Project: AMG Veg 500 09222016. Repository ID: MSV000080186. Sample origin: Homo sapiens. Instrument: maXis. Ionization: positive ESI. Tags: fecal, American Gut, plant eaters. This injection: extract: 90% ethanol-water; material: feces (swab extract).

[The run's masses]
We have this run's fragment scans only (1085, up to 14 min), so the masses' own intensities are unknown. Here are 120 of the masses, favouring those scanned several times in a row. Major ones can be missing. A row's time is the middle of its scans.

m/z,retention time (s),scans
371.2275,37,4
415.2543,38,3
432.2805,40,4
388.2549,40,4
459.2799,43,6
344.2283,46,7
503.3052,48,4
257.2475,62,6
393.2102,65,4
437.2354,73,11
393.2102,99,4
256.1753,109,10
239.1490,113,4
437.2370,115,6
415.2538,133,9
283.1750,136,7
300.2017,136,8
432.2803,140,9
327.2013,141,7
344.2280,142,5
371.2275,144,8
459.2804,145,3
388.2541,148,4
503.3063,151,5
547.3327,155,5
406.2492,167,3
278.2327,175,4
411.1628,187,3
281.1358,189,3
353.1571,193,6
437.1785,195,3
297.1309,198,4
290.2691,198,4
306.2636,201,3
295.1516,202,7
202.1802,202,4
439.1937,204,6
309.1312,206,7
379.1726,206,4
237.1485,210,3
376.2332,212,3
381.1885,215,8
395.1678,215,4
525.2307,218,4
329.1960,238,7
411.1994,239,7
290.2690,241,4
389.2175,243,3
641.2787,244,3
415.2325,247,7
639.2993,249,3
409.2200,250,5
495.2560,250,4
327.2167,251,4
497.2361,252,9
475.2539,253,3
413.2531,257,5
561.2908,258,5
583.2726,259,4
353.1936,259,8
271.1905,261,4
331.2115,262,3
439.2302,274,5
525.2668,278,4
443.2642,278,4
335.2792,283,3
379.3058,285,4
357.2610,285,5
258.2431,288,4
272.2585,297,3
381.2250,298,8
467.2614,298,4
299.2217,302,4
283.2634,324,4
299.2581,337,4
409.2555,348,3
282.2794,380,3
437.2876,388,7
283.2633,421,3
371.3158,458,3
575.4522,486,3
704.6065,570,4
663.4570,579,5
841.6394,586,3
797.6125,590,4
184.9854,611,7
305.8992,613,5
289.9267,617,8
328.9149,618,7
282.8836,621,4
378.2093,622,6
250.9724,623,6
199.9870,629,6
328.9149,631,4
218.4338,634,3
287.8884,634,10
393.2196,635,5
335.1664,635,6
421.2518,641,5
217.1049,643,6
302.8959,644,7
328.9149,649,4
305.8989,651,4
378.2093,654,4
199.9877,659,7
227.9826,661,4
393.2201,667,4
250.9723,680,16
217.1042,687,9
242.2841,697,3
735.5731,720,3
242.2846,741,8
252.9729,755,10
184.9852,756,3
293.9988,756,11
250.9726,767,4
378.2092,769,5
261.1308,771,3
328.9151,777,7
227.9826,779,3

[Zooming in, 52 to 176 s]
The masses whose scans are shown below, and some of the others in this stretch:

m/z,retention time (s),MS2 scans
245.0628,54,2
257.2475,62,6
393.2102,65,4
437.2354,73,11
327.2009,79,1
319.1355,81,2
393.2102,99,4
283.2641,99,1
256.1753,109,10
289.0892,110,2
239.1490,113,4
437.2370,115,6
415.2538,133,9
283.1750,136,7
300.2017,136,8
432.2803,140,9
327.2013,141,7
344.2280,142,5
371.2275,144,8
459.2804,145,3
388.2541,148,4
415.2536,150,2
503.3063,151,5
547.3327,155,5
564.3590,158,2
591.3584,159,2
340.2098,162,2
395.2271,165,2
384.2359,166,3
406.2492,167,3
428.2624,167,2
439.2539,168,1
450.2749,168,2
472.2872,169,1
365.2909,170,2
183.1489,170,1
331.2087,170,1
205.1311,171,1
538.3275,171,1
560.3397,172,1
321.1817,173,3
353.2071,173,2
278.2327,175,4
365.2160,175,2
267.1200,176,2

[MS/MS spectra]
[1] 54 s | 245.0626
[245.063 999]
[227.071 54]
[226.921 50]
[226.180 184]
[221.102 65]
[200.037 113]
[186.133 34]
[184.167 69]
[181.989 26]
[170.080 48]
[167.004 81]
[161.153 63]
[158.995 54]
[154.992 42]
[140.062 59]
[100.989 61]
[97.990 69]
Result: Unknown.

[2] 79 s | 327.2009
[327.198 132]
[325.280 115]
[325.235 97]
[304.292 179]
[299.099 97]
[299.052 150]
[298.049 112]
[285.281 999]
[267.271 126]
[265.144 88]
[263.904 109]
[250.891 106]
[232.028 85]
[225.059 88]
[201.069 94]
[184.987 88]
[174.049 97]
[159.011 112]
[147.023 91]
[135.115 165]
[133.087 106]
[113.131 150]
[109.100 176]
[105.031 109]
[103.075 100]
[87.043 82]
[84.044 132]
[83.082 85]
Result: Tentative composition C14H31O8+. Some main peaks are unassigned, so the spectrum may be mixed.

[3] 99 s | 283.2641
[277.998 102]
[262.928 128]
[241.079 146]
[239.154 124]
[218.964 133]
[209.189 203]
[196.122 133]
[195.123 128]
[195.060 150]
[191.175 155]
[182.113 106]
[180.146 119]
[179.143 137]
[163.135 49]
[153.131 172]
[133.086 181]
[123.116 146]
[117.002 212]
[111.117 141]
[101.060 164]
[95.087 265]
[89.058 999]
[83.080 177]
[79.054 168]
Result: Small ions: 123.116 C9H15+, 79.054 C6H7+.

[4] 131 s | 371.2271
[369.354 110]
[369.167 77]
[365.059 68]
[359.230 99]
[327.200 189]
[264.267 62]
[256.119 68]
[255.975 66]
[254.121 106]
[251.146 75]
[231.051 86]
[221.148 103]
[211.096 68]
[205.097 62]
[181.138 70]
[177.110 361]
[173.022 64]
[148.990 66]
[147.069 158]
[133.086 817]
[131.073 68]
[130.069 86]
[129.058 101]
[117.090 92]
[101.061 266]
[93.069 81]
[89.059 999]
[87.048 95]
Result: The ion is C16H35O9+.

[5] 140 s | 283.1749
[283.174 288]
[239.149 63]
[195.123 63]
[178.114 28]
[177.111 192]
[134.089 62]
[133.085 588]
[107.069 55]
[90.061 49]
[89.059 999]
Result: [M+H]+ of Hexaethylene glycol (C12H26O7); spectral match. O(CCO)CCOCCOCCOCCOCCO

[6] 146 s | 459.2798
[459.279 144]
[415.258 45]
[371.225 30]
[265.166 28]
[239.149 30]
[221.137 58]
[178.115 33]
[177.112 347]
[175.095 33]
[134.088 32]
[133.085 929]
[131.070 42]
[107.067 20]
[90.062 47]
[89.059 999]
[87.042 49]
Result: Likely decaethylene glycol, OCCOCCOCCOCCOCCOCCOCCOCCOCCOCCO (C20H42O11, [M+H]+).
Possible structures for C20H42O11 [M+H]+ (probability): decaethylene glycol, OCCOCCOCCOCCOCCOCCOCCOCCOCCOCCO, p=90% | something else, p=10%

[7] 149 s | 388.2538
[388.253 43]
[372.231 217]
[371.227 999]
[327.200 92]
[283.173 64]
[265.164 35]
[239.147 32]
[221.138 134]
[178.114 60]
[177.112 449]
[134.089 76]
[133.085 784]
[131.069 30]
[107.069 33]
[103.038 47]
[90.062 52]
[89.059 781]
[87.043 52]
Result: C16H34O9, seen as [M+NH4]+; assigned to Octaethylene glycol, OCCOCCOCCOCCOCCOCCOCCOCCO.
Possible structures for C16H34O9 [M+NH4]+ (probability): Octaethylene glycol, OCCOCCOCCOCCOCCOCCOCCOCCO, p=90% | something else, p=10%

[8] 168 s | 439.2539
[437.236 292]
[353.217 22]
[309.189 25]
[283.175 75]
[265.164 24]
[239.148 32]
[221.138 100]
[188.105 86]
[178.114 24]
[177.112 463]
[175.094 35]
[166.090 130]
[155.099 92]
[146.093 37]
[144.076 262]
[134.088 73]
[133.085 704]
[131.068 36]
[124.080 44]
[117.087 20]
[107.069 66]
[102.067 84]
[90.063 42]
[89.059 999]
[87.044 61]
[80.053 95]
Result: Small ions: 144.076 C5H10N3O2+, 133.085 C6H13O3+, 89.059 C4H9O2+, 87.044 C4H7O2+. Possible markers: 133.085 (polyethylene glycol unit), 89.059 (polyethylene glycol unit).

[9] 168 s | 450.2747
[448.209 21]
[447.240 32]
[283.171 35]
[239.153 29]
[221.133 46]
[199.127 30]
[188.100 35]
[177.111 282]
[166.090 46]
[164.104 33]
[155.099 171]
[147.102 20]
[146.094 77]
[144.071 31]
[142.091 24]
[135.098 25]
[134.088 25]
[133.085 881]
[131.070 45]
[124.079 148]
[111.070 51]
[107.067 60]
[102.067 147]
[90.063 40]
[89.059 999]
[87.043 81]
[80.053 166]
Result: Small ions: 133.085 C6H13O3+, 89.059 C4H9O2+. Possible markers: 133.085 (polyethylene glycol unit), 89.059 (polyethylene glycol unit).

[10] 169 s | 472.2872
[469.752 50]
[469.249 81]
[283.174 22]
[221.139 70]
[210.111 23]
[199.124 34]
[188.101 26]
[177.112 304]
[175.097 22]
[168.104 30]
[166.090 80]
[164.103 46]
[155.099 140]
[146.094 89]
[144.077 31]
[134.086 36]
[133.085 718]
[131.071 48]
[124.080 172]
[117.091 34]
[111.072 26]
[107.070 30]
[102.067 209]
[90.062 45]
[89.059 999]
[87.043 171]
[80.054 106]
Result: Small ions: 133.085 C6H13O3+, 89.059 C4H9O2+, 87.043 C4H7O2+. Possible markers: 133.085 (polyethylene glycol unit), 89.059 (polyethylene glycol unit).

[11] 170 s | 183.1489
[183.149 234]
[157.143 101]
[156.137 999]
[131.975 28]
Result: Ion C10H19N2O+, likely [M+H]+ of C10H18N2O; structure open.

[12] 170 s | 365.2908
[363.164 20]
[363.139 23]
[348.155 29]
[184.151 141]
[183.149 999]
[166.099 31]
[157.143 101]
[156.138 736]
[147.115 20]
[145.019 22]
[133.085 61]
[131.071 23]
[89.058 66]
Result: Comes out with scan 11, and together they fit one molecule, C10H18N2O, as [M+H]+ there and [2M+H]+ here. So this ion is probably C20H37N4O2+.

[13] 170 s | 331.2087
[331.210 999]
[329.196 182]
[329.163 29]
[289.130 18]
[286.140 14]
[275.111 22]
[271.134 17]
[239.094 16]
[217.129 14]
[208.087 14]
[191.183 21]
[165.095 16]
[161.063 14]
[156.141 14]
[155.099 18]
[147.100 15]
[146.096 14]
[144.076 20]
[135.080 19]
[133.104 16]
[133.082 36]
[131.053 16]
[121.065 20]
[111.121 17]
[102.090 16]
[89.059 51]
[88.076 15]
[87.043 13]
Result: Small ions: 146.096 C10H12N+, 144.076 C5H10N3O2+, 135.080 C9H11O+, 89.059 C4H9O2+, 87.043 C4H7O2+. Possible markers: 89.059 (polyethylene glycol unit).

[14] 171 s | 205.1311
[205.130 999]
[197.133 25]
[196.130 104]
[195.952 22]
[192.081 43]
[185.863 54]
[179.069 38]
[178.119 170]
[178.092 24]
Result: Comes out with scan 11, and together they fit one molecule, C10H18N2O, as [M+H]+ there and [M+Na]+ here. The ion is then C10H18N2NaO+.

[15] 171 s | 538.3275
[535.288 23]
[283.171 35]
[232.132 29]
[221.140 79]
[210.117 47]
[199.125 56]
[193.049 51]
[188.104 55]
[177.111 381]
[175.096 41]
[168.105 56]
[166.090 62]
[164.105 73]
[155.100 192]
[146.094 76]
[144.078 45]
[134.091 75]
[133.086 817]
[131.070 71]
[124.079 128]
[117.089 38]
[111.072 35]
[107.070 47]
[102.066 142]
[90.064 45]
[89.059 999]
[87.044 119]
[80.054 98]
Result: Small ions: 133.086 C6H13O3+, 131.070 C6H11O3+, 89.059 C4H9O2+, 87.044 C4H7O2+. Possible markers: 133.086 (polyethylene glycol unit), 89.059 (polyethylene glycol unit).

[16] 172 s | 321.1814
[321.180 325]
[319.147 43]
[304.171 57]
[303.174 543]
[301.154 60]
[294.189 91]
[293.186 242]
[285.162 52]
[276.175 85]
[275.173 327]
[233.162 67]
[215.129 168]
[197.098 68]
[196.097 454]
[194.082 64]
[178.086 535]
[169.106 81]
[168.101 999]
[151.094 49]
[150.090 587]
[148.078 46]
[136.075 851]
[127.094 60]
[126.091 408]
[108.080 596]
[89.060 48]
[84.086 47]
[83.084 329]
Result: Precursor loses CO to 293.186, CH2O2 to 275.173. Tentative composition C17H25N2O4+.

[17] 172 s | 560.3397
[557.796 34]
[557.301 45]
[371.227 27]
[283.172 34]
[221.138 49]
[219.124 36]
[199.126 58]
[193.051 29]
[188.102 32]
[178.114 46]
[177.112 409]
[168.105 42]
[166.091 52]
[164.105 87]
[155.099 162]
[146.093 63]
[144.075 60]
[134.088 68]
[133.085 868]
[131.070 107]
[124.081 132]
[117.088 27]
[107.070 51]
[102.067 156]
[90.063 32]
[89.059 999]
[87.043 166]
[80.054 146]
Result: Small ions: 133.085 C6H13O3+, 107.070 C4H11O3+, 89.059 C4H9O2+, 87.043 C4H7O2+. Possible markers: 133.085 (polyethylene glycol unit), 89.059 (polyethylene glycol unit).

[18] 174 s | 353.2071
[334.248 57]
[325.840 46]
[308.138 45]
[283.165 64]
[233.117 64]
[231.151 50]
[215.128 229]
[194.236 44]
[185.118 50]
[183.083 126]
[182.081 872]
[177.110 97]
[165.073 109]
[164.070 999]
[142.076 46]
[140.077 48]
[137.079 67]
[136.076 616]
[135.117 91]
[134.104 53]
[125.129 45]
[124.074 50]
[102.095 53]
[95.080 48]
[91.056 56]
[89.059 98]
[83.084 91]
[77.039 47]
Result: Tentative composition C18H29N2O5+. A better scan would help confirm this.
Possible structures for C18H28N2O5 [M+H]+ (probability): CC(C)(C)OC(=O)NC(C=CC(=O)OC1CCC1)CC1CCNC1=O, p=19% | something else, p=81%

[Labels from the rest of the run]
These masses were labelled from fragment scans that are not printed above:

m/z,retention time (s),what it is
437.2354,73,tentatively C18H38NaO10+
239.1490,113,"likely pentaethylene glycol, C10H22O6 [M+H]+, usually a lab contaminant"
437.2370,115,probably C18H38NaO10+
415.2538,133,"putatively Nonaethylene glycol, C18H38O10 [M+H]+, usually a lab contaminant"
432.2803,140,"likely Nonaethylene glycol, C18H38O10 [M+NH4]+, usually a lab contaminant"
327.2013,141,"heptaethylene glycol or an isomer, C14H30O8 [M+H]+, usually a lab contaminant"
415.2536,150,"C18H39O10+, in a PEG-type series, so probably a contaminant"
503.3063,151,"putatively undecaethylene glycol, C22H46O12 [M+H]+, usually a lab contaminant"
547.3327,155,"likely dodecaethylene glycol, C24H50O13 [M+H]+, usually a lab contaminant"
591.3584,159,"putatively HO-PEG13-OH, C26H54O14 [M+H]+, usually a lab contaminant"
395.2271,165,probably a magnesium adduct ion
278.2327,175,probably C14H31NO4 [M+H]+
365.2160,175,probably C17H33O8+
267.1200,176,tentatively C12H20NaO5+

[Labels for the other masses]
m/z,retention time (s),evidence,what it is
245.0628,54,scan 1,not assigned
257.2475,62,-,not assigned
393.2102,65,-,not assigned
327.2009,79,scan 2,tentatively C14H31O8+ (the spectrum may be mixed)
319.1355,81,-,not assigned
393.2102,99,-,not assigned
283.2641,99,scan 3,not assigned
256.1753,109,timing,"probably [M+NH4]+ of the molecule that gives 239.1490 (likely pentaethylene glycol), usually a lab contaminant"
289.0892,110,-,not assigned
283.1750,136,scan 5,"putatively Hexaethylene glycol, C12H26O7 [M+H]+, usually a lab contaminant"
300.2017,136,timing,"probably [M+NH4]+ of the molecule that gives 283.1750 (putatively Hexaethylene glycol), usually a lab contaminant"
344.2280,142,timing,"probably [M+NH4]+ of the molecule that gives 327.2013 (heptaethylene glycol or an isomer), usually a lab contaminant"
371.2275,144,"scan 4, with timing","probably [M+H]+ of the molecule that gives 388.2541 (Octaethylene glycol), usually a lab contaminant"
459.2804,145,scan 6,"likely decaethylene glycol, C20H42O11 [M+H]+, usually a lab contaminant"
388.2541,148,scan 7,"Octaethylene glycol, C16H34O9 [M+NH4]+, usually a lab contaminant"
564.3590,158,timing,"probably [M+NH4]+ of the molecule that gives 547.3327 (likely dodecaethylene glycol), usually a lab contaminant"
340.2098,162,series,"probably a PEG-type polymer or detergent, in a series 44.026 Da apart in neutral mass"
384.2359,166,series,"probably a PEG-type polymer or detergent, in a series 44.026 Da apart in neutral mass"
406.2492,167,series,"probably a PEG-type polymer or detergent, in a series 44.026 Da apart in neutral mass"
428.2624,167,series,"probably a PEG-type polymer or detergent, in a series 44.026 Da apart in neutral mass"
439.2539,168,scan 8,not assigned
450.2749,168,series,"probably a PEG-type polymer or detergent, in a series 44.026 Da apart in neutral mass"
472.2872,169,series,"probably a PEG-type polymer or detergent, in a series 44.026 Da apart in neutral mass"
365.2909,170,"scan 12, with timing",probably [2M+H]+ of the molecule that gives 183.1489 (C10H18N2O)
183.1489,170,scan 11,probably C10H18N2O [M+H]+
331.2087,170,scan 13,not assigned
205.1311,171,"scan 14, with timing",probably [M+Na]+ of the molecule that gives 183.1489 (C10H18N2O)
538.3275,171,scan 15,not assigned
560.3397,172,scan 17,not assigned
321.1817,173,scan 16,tentatively C17H25N2O4+
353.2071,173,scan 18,tentatively C18H29N2O5+

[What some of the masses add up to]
- At 113 s, 2 masses probably come from one molecule, likely pentaethylene glycol (C10H22O6), usually a lab contaminant: 239.1490 [M+H]+ and 256.1753 [M+NH4]+.
- At 136 s, 2 masses probably come from one molecule, putatively Hexaethylene glycol (C12H26O7), usually a lab contaminant: 283.1750 [M+H]+ and 300.2017 [M+NH4]+.
- At 141 s, 2 masses probably come from one molecule, heptaethylene glycol or an isomer (C14H30O8), usually a lab contaminant: 327.2013 [M+H]+ and 344.2280 [M+NH4]+.
- At 148 s, 2 masses probably come from one molecule, Octaethylene glycol (C16H34O9), usually a lab contaminant: 388.2541 [M+NH4]+ and 371.2275 [M+H]+.
- At 155 s, 2 masses probably come from one molecule, likely dodecaethylene glycol (C24H50O13), usually a lab contaminant: 547.3327 [M+H]+ and 564.3590 [M+NH4]+.
- At 170 s, 3 masses probably come from one molecule, C10H18N2O: 183.1489 [M+H]+, 205.1311 [M+Na]+ and 365.2909 [2M+H]+.